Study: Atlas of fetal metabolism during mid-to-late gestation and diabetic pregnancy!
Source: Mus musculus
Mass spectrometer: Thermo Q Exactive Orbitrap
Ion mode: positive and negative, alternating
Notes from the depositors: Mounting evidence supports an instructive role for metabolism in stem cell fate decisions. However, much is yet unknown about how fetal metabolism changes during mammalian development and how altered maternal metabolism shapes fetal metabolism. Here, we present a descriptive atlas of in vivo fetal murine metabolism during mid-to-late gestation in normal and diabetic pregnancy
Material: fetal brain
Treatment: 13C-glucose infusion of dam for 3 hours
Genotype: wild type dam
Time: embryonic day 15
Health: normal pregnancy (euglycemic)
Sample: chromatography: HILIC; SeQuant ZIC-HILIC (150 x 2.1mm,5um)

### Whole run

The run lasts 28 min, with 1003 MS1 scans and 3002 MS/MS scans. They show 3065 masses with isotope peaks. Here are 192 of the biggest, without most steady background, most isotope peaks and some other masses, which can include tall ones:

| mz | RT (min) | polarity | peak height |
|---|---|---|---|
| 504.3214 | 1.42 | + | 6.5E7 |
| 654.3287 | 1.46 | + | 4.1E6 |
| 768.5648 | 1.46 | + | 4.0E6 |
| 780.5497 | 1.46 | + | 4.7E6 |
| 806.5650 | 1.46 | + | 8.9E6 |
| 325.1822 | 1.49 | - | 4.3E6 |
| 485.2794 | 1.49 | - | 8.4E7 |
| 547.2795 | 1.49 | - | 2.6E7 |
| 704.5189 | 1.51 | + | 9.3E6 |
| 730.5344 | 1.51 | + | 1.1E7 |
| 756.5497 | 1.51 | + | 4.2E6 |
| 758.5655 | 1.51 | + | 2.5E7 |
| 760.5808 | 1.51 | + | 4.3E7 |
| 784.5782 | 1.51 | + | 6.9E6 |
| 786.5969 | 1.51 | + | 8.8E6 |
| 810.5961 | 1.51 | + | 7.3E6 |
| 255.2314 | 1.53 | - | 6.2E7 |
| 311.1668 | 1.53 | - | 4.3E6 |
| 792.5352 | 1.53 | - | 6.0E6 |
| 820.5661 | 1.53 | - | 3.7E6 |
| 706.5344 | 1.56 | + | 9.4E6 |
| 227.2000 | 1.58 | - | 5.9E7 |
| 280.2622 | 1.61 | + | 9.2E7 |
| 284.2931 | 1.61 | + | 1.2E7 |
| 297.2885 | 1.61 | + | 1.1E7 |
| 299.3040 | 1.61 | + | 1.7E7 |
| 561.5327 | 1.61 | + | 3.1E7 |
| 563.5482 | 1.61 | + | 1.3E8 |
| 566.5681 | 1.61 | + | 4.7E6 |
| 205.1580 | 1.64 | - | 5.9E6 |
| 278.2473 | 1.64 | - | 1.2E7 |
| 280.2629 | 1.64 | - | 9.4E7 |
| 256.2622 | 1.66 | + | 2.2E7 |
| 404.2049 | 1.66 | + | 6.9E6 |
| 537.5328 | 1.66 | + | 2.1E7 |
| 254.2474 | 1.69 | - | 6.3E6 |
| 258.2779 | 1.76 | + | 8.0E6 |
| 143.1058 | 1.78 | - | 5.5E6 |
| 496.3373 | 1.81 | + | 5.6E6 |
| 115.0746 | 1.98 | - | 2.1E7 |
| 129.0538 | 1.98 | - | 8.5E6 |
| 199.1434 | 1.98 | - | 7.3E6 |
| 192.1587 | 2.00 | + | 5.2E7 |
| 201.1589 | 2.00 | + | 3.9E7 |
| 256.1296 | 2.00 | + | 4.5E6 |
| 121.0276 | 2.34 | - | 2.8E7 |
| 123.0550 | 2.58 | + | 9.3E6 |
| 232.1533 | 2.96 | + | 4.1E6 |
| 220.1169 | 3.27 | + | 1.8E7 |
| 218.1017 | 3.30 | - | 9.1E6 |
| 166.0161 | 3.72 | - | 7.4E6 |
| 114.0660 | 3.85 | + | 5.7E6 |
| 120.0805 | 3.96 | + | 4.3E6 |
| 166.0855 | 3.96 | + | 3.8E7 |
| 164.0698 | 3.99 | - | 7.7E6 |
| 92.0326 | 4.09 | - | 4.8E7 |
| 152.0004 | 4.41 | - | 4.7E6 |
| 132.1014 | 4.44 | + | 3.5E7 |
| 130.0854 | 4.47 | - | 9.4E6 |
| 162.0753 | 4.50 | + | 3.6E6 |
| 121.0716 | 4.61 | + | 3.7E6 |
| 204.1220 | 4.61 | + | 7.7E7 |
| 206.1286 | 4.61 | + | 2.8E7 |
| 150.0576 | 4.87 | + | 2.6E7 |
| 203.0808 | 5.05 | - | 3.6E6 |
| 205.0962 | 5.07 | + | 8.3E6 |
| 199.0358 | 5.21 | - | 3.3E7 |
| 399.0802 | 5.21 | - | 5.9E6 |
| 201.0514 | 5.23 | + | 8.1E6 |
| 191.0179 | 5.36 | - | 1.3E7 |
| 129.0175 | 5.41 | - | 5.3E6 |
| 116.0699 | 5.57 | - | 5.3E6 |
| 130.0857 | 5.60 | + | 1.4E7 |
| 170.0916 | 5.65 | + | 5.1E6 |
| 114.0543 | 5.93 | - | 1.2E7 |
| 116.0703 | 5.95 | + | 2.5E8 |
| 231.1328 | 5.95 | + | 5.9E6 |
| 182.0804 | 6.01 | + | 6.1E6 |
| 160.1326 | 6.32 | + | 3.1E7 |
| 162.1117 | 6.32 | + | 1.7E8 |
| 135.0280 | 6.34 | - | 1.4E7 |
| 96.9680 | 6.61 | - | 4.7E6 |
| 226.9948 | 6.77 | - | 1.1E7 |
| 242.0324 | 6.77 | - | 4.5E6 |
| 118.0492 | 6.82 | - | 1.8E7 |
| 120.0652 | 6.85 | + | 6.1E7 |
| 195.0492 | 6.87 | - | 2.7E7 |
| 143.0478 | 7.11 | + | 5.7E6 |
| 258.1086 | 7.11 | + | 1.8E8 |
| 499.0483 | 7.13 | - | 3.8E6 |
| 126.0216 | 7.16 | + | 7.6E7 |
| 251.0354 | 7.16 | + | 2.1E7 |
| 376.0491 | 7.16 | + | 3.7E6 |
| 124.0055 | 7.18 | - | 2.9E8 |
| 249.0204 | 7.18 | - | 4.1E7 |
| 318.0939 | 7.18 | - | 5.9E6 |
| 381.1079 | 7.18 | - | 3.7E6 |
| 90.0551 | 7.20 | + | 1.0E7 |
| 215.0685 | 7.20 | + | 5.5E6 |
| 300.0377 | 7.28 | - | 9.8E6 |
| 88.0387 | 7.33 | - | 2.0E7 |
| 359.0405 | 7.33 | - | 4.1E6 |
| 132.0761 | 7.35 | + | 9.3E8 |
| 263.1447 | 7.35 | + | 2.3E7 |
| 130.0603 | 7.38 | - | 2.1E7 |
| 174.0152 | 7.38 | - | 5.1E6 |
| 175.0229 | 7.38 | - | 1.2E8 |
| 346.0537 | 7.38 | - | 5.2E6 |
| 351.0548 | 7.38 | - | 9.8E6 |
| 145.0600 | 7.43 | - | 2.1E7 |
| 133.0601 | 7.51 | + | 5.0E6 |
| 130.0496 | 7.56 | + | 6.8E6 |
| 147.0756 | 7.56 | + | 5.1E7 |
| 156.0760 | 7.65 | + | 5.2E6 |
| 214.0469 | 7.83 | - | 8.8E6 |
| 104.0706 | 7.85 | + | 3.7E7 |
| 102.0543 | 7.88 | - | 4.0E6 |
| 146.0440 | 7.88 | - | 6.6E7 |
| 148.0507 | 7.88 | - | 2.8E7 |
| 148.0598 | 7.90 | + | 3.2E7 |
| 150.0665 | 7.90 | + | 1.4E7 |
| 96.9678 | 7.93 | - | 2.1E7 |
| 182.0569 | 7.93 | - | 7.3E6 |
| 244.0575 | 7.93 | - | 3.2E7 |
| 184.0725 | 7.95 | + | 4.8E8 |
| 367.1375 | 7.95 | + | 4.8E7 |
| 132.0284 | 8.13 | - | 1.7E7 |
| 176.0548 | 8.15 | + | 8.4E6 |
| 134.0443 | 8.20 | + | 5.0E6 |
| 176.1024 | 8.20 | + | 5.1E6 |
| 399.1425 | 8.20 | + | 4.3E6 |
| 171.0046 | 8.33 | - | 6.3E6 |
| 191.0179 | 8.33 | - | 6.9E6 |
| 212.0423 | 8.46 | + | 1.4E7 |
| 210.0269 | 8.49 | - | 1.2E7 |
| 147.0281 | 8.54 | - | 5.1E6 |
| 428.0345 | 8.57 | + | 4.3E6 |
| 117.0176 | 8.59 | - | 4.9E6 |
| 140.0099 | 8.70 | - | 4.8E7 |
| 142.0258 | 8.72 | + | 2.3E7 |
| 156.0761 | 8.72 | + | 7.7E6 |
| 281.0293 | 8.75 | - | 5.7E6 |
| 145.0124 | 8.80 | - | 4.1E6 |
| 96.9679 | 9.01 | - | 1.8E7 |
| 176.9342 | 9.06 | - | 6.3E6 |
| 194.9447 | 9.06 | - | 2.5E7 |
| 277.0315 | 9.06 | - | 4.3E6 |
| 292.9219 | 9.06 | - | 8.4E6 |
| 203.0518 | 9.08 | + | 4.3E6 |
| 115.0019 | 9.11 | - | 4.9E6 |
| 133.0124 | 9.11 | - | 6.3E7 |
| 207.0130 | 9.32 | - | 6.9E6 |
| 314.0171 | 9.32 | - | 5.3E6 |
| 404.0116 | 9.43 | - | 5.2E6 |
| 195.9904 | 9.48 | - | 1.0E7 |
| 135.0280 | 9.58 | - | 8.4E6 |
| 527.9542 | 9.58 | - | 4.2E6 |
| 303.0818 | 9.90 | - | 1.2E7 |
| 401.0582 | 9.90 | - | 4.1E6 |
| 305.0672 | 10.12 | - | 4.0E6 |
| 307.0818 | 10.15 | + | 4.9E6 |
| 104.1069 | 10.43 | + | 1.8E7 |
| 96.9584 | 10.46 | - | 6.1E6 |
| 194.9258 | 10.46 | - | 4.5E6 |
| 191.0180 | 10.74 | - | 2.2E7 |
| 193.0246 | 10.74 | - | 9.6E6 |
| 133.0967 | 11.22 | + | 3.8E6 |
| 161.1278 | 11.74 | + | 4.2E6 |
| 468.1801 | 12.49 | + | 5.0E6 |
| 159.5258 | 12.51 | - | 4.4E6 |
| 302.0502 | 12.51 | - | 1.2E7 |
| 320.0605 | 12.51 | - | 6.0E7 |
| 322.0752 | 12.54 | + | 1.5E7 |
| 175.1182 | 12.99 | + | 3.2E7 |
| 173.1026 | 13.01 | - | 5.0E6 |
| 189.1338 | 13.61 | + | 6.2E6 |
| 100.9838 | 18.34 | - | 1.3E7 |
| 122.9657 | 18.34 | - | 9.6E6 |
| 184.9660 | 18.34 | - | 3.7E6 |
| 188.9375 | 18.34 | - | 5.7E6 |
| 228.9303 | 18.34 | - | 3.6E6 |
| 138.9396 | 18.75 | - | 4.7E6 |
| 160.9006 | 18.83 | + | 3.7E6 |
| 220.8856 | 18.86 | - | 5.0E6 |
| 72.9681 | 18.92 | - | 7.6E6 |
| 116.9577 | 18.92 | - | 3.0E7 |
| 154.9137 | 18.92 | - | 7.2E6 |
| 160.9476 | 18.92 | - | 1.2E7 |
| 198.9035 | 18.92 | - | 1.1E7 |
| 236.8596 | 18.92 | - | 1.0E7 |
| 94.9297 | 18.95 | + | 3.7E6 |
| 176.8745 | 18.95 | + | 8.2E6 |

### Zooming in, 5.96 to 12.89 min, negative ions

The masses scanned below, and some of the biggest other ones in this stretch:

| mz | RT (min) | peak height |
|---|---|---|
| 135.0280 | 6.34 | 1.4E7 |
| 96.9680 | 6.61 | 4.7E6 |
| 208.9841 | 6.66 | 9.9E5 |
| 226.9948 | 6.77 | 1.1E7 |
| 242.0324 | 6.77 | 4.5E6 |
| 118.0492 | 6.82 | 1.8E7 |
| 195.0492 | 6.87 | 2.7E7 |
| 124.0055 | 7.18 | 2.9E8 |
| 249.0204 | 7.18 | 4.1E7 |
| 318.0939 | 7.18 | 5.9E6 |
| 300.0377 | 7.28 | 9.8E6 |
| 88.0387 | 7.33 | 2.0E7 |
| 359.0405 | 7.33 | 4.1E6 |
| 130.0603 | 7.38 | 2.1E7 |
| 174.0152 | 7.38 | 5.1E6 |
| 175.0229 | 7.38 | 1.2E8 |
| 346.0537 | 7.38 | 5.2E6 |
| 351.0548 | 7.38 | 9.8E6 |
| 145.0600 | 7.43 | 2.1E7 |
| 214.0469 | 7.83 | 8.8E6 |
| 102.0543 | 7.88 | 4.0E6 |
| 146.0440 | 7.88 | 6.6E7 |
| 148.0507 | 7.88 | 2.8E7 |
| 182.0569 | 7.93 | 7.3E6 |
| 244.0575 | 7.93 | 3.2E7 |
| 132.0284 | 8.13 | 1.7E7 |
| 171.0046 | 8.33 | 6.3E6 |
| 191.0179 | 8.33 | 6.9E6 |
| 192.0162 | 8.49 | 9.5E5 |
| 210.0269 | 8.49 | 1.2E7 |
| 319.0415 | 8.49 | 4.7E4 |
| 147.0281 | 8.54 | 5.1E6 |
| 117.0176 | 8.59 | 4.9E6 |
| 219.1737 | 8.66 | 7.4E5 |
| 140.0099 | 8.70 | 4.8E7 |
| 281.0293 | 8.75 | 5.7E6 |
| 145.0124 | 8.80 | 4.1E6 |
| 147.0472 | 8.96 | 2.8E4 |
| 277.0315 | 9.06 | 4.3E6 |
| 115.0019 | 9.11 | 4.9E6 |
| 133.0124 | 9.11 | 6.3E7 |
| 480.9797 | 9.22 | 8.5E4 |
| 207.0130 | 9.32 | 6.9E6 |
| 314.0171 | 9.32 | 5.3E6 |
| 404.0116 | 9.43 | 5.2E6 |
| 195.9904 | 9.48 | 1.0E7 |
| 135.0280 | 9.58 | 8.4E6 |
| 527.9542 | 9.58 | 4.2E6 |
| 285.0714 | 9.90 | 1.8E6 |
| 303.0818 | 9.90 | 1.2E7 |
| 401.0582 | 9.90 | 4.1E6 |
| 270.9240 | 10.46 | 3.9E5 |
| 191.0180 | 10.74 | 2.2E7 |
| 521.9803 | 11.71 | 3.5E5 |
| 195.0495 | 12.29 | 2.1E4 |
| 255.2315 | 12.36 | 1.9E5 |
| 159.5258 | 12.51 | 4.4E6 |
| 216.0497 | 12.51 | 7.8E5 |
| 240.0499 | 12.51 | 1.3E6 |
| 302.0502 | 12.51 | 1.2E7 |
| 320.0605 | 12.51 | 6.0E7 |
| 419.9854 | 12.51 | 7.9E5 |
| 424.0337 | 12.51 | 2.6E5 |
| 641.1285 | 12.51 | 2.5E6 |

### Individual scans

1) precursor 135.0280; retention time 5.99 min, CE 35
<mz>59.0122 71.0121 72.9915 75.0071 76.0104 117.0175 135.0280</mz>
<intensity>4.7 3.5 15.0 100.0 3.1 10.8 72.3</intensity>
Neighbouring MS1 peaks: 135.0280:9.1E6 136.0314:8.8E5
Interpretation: Mass differences fit H2O to 117.0175, C2H4O2 to 75.0071. No formula scored well. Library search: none.

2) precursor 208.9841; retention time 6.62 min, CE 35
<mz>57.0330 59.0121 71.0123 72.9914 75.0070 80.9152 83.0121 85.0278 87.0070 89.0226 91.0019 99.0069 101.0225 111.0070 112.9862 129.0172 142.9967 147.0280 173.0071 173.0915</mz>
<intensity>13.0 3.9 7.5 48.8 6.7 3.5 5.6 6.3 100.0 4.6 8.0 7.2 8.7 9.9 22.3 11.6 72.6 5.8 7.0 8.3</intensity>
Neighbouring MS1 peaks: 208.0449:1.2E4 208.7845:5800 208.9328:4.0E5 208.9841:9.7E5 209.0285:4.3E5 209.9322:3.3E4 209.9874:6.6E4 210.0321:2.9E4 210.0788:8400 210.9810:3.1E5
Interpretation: Best ion formula, uncertain: C6H6ClO6-. Some main peaks are unassigned, so the spectrum may be mixed.

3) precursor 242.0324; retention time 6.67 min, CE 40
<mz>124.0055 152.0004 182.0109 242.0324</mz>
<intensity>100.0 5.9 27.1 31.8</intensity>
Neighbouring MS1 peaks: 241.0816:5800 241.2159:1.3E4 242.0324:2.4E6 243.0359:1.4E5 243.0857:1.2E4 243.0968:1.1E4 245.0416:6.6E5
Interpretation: Best ion formula, uncertain: C6H12NO7S-.

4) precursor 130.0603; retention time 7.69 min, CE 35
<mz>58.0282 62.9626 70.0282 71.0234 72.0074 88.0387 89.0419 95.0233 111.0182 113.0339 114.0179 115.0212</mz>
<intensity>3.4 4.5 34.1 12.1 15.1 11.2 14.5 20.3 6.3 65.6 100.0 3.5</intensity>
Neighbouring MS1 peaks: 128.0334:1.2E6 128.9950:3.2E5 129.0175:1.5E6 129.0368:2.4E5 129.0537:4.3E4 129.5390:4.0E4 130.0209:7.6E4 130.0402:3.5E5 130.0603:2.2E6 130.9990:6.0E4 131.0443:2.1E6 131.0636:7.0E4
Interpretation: Mass differences fit NH3 to 113.0339, H2O + NH3 to 95.0233. No formula scored well. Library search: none.

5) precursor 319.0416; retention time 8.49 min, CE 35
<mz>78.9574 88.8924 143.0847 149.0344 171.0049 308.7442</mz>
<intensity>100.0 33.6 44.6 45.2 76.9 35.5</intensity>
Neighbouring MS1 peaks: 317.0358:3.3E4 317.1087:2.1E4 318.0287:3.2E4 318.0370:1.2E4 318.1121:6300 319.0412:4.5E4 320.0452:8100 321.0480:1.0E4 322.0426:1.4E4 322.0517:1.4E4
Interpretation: Best ion formula, uncertain: C8H16O11P-. Some main peaks are unassigned, so the spectrum may be mixed.

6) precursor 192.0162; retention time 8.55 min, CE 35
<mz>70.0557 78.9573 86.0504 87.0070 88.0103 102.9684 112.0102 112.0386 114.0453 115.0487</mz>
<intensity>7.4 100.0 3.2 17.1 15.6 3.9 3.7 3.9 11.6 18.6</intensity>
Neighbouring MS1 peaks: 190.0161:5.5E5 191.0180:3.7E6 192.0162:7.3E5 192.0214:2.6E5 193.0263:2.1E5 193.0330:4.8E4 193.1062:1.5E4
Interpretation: The ion is C4H7N3O4P-. This ion alone may not settle the call. Some main peaks are unassigned, so the spectrum may be mixed.

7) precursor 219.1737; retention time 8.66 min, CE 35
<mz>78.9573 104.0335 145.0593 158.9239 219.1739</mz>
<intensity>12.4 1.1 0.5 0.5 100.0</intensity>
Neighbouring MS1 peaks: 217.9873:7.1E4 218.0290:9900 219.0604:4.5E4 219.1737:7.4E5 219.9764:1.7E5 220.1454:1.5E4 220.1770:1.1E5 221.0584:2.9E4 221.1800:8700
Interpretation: Best ion formula, uncertain: C15H23O-.

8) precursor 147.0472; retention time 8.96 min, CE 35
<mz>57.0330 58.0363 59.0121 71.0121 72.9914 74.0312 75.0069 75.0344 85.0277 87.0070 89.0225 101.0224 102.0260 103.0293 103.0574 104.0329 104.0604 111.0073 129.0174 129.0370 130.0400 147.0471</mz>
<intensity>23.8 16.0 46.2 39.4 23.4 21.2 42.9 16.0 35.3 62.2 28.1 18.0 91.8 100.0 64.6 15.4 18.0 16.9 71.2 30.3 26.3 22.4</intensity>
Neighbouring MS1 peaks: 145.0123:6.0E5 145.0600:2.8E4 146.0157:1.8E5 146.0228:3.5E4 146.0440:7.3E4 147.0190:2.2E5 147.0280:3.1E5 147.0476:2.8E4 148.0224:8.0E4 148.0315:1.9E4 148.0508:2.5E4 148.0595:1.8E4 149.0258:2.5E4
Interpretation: Mass differences fit H2O to 129.0370, CO2 to 103.0574, CH3NO to 102.0260. No formula scored well. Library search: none. The spectrum may be mixed.

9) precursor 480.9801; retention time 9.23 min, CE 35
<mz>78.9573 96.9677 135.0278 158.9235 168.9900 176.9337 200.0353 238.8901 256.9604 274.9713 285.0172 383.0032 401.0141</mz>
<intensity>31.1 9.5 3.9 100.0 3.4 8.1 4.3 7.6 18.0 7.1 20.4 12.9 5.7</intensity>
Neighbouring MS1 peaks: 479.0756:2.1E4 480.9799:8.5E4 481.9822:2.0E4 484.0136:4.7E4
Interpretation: [M-H]- of C10H17N2O14P3; best candidate, uncertain: TTP, Cc1cn(C2CC(O)C(COP(=O)(O)OP(=O)(O)OP(=O)(O)O)O2)c(=O)[nH]c1=O. Some main peaks are unassigned, so the spectrum may be mixed.

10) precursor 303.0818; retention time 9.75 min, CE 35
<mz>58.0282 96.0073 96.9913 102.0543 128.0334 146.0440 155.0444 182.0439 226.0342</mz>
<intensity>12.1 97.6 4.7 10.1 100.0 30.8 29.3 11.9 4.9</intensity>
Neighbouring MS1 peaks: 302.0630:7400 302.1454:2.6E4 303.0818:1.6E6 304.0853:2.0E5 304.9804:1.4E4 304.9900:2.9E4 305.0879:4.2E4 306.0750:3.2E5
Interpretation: [M-H]-, C11H16N2O8, CC(=O)NC(CC(=O)O)C(=O)NC(CCC(=O)O)C(=O)O, spaglumic acid [level 2].
Peaks:
  m/z 226.0342 C9H8NO6- (loss of C2H7NO2)

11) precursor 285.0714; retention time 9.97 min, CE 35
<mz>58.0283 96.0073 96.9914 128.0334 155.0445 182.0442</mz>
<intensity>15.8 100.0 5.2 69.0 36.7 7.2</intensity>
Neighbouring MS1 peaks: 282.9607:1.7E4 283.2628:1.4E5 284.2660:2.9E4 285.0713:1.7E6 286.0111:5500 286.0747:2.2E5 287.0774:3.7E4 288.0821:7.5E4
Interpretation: This mass peaks at the same time as that of scan 10, and together they fit one molecule, C11H16N2O8, as [M-H]- there and [M-H-H2O]- here. The ion is then C11H13N2O7-.

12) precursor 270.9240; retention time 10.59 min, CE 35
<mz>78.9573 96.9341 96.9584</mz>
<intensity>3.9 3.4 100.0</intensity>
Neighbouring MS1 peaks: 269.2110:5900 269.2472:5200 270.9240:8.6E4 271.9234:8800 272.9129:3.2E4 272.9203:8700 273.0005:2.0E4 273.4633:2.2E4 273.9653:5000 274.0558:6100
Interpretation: Likely inorganic or metal-containing ion. (p = 0.80)

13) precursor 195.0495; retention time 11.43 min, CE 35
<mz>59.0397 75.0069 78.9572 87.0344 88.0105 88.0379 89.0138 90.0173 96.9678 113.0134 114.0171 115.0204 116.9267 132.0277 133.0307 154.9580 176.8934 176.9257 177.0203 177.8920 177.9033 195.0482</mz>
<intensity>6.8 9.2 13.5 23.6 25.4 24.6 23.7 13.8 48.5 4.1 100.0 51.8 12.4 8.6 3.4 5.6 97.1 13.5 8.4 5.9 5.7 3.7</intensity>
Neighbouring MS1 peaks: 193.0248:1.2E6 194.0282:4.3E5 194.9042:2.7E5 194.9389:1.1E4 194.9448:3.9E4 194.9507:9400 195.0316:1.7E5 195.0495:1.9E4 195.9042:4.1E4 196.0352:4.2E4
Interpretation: Best ion formula, uncertain: C6H11O7-. This scan alone may not settle the call. The spectrum may be mixed.

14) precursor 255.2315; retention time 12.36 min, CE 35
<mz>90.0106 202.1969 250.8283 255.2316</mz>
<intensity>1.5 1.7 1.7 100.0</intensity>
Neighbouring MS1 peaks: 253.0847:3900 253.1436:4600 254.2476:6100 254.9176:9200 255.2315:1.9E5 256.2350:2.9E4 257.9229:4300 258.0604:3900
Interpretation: Best ion formula, uncertain: C16H31O2-.

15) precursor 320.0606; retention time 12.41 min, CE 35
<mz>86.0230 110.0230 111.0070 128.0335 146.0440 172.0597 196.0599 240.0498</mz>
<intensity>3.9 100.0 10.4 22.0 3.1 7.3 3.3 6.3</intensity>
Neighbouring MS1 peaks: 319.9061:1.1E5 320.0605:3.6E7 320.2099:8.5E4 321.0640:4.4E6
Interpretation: Best ion formula, uncertain: C11H14NO10-. This ion alone may not settle the call.

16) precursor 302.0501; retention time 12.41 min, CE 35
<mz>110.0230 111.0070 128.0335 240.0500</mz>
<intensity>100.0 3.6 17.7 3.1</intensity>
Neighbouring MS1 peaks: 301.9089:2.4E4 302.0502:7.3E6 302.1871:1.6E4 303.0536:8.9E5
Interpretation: The ion is C11H12NO9-. This ion alone may not settle the call.

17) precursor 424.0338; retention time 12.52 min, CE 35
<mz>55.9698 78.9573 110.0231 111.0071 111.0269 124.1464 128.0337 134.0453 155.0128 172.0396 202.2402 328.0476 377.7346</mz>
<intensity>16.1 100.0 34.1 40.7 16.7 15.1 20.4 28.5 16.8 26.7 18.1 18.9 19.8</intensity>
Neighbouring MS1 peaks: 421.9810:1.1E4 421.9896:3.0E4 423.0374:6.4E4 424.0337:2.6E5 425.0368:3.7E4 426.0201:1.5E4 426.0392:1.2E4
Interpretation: Likely inorganic or metal-containing ion. This scan alone may not settle the call. (p = 0.78)

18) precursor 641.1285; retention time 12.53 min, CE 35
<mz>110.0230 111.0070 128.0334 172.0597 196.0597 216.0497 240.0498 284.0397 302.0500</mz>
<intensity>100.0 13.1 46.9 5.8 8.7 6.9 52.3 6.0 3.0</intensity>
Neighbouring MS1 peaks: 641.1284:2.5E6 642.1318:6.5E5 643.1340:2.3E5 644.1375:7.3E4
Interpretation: The ion is C22H29N2O20-. This ion alone may not settle the call.

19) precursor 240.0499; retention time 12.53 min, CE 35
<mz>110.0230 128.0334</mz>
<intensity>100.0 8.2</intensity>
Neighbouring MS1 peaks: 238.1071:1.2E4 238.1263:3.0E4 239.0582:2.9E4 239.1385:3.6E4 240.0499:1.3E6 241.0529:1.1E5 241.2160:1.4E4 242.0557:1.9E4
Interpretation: Comes out with scan 18, whose fragments include this mass, so it may be a piece broken off in the ion source. Going by this scan only: The ion is C10H10NO6-. This scan alone may not settle the call.

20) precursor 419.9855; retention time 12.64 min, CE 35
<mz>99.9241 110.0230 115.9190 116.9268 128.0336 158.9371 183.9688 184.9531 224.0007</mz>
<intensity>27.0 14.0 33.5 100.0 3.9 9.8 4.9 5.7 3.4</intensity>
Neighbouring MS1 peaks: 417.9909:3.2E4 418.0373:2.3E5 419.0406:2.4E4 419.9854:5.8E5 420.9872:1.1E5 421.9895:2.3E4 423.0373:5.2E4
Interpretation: Likely inorganic or metal-containing ion. (p = 0.80)

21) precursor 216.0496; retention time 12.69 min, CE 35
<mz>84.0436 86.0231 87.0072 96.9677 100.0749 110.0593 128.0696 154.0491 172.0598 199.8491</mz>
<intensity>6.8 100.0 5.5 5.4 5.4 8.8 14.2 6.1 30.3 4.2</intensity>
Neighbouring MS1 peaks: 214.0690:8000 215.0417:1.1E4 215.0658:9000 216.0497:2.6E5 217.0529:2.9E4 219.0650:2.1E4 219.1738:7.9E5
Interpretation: Likely formula C8H11NO6 ([M-H]-, ion C8H10NO6-).

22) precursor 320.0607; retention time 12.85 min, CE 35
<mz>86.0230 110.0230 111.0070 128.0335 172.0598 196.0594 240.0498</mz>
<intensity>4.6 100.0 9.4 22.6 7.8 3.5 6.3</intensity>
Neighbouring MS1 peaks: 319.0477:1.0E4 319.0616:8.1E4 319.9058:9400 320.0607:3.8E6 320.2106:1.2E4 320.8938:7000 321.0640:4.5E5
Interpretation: Best ion formula, uncertain: C11H14NO10-. This ion alone may not settle the call.

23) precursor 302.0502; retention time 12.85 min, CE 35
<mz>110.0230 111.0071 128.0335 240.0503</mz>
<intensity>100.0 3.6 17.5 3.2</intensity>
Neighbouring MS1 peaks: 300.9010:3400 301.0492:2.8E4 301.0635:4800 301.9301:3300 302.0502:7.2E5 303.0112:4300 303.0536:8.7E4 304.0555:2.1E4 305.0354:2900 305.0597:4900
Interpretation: The ion is C11H12NO9-. This ion alone may not settle the call.

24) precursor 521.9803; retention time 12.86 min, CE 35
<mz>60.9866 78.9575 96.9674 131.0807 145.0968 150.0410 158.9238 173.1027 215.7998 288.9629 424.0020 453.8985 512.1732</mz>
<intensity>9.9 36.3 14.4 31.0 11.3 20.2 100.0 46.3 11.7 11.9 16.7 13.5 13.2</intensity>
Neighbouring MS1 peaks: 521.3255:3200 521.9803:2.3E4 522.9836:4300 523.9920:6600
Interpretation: The ion is C10H15N5O14P3-. Some main peaks are unassigned, so the spectrum may be mixed.

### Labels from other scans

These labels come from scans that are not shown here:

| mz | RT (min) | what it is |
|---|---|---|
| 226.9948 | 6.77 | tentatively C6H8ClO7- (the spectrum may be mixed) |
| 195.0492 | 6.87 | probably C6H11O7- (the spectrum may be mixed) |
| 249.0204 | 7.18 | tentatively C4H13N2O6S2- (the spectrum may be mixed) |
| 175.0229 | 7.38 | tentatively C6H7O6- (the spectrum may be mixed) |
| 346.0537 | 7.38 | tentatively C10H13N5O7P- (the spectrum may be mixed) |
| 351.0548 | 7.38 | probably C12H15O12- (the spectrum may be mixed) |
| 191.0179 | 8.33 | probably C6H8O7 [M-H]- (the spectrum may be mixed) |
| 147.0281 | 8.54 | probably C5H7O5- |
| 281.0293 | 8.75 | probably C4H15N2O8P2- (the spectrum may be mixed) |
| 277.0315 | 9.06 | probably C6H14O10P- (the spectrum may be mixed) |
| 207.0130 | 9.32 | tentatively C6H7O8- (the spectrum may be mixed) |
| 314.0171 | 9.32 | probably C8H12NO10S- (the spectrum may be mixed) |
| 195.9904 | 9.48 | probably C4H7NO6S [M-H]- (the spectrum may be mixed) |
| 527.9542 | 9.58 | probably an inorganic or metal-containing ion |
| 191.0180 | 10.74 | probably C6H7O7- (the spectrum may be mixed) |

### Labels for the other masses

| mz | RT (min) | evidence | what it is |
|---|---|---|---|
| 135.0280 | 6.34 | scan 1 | unknown |
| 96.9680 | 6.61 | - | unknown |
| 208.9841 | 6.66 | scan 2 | tentatively C6H6ClO6- (the spectrum may be mixed) |
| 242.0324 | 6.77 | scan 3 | tentatively C6H12NO7S- |
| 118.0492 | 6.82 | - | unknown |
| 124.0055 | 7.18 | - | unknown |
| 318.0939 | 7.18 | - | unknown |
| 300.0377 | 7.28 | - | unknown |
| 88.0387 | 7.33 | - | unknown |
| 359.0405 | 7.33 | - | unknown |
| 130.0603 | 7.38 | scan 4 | unknown |
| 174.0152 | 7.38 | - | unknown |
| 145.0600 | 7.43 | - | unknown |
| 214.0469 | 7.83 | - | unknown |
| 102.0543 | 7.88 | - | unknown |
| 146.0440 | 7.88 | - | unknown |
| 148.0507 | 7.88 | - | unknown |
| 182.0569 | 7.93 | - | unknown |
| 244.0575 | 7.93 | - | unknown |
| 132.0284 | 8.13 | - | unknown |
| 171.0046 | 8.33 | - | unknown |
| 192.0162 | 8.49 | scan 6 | probably C4H7N3O4P- (the spectrum may be mixed) |
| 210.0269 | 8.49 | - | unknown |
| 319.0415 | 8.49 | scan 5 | tentatively C8H16O11P- (the spectrum may be mixed) |
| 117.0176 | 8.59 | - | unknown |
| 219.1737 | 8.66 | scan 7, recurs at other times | tentatively C15H23O- (perhaps background, or a peak's tail) |
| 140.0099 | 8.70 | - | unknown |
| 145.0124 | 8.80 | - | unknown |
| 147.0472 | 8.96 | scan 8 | unknown |
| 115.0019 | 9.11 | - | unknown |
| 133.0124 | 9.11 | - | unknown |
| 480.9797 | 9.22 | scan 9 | tentatively TTP, C10H17N2O14P3 [M-H]- (the spectrum may be mixed) |
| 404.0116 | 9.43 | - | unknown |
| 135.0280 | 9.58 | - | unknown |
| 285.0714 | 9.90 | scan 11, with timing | probably [M-H-H2O]- of the molecule that gives 303.0818 (putatively spaglumic acid) |
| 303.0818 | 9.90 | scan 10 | putatively spaglumic acid, C11H16N2O8 [M-H]- |
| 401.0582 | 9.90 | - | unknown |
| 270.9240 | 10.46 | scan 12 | probably an inorganic or metal-containing ion |
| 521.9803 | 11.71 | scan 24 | probably C10H15N5O14P3- (the spectrum may be mixed) |
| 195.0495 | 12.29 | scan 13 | tentatively C6H11O7- (the spectrum may be mixed) |
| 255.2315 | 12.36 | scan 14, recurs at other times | tentatively C16H31O2- (perhaps background, or a peak's tail) |
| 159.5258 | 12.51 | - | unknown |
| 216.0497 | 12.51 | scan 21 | probably C8H11NO6 [M-H]- |
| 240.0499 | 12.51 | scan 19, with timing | C10H10NO6-, probably an in-source fragment of the molecule that gives 641.1285 (C22H29N2O20-) |
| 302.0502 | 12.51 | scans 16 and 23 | probably C11H12NO9- |
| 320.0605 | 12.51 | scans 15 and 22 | tentatively C11H14NO10- |
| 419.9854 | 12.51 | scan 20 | probably an inorganic or metal-containing ion |
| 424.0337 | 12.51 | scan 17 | probably an inorganic or metal-containing ion |
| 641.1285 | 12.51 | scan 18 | probably C22H29N2O20- |

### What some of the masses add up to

- At 9.90 min, 2 masses probably come from one molecule, putatively spaglumic acid (C11H16N2O8): 303.0818 [M-H]- and 285.0714 [M-H-H2O]-.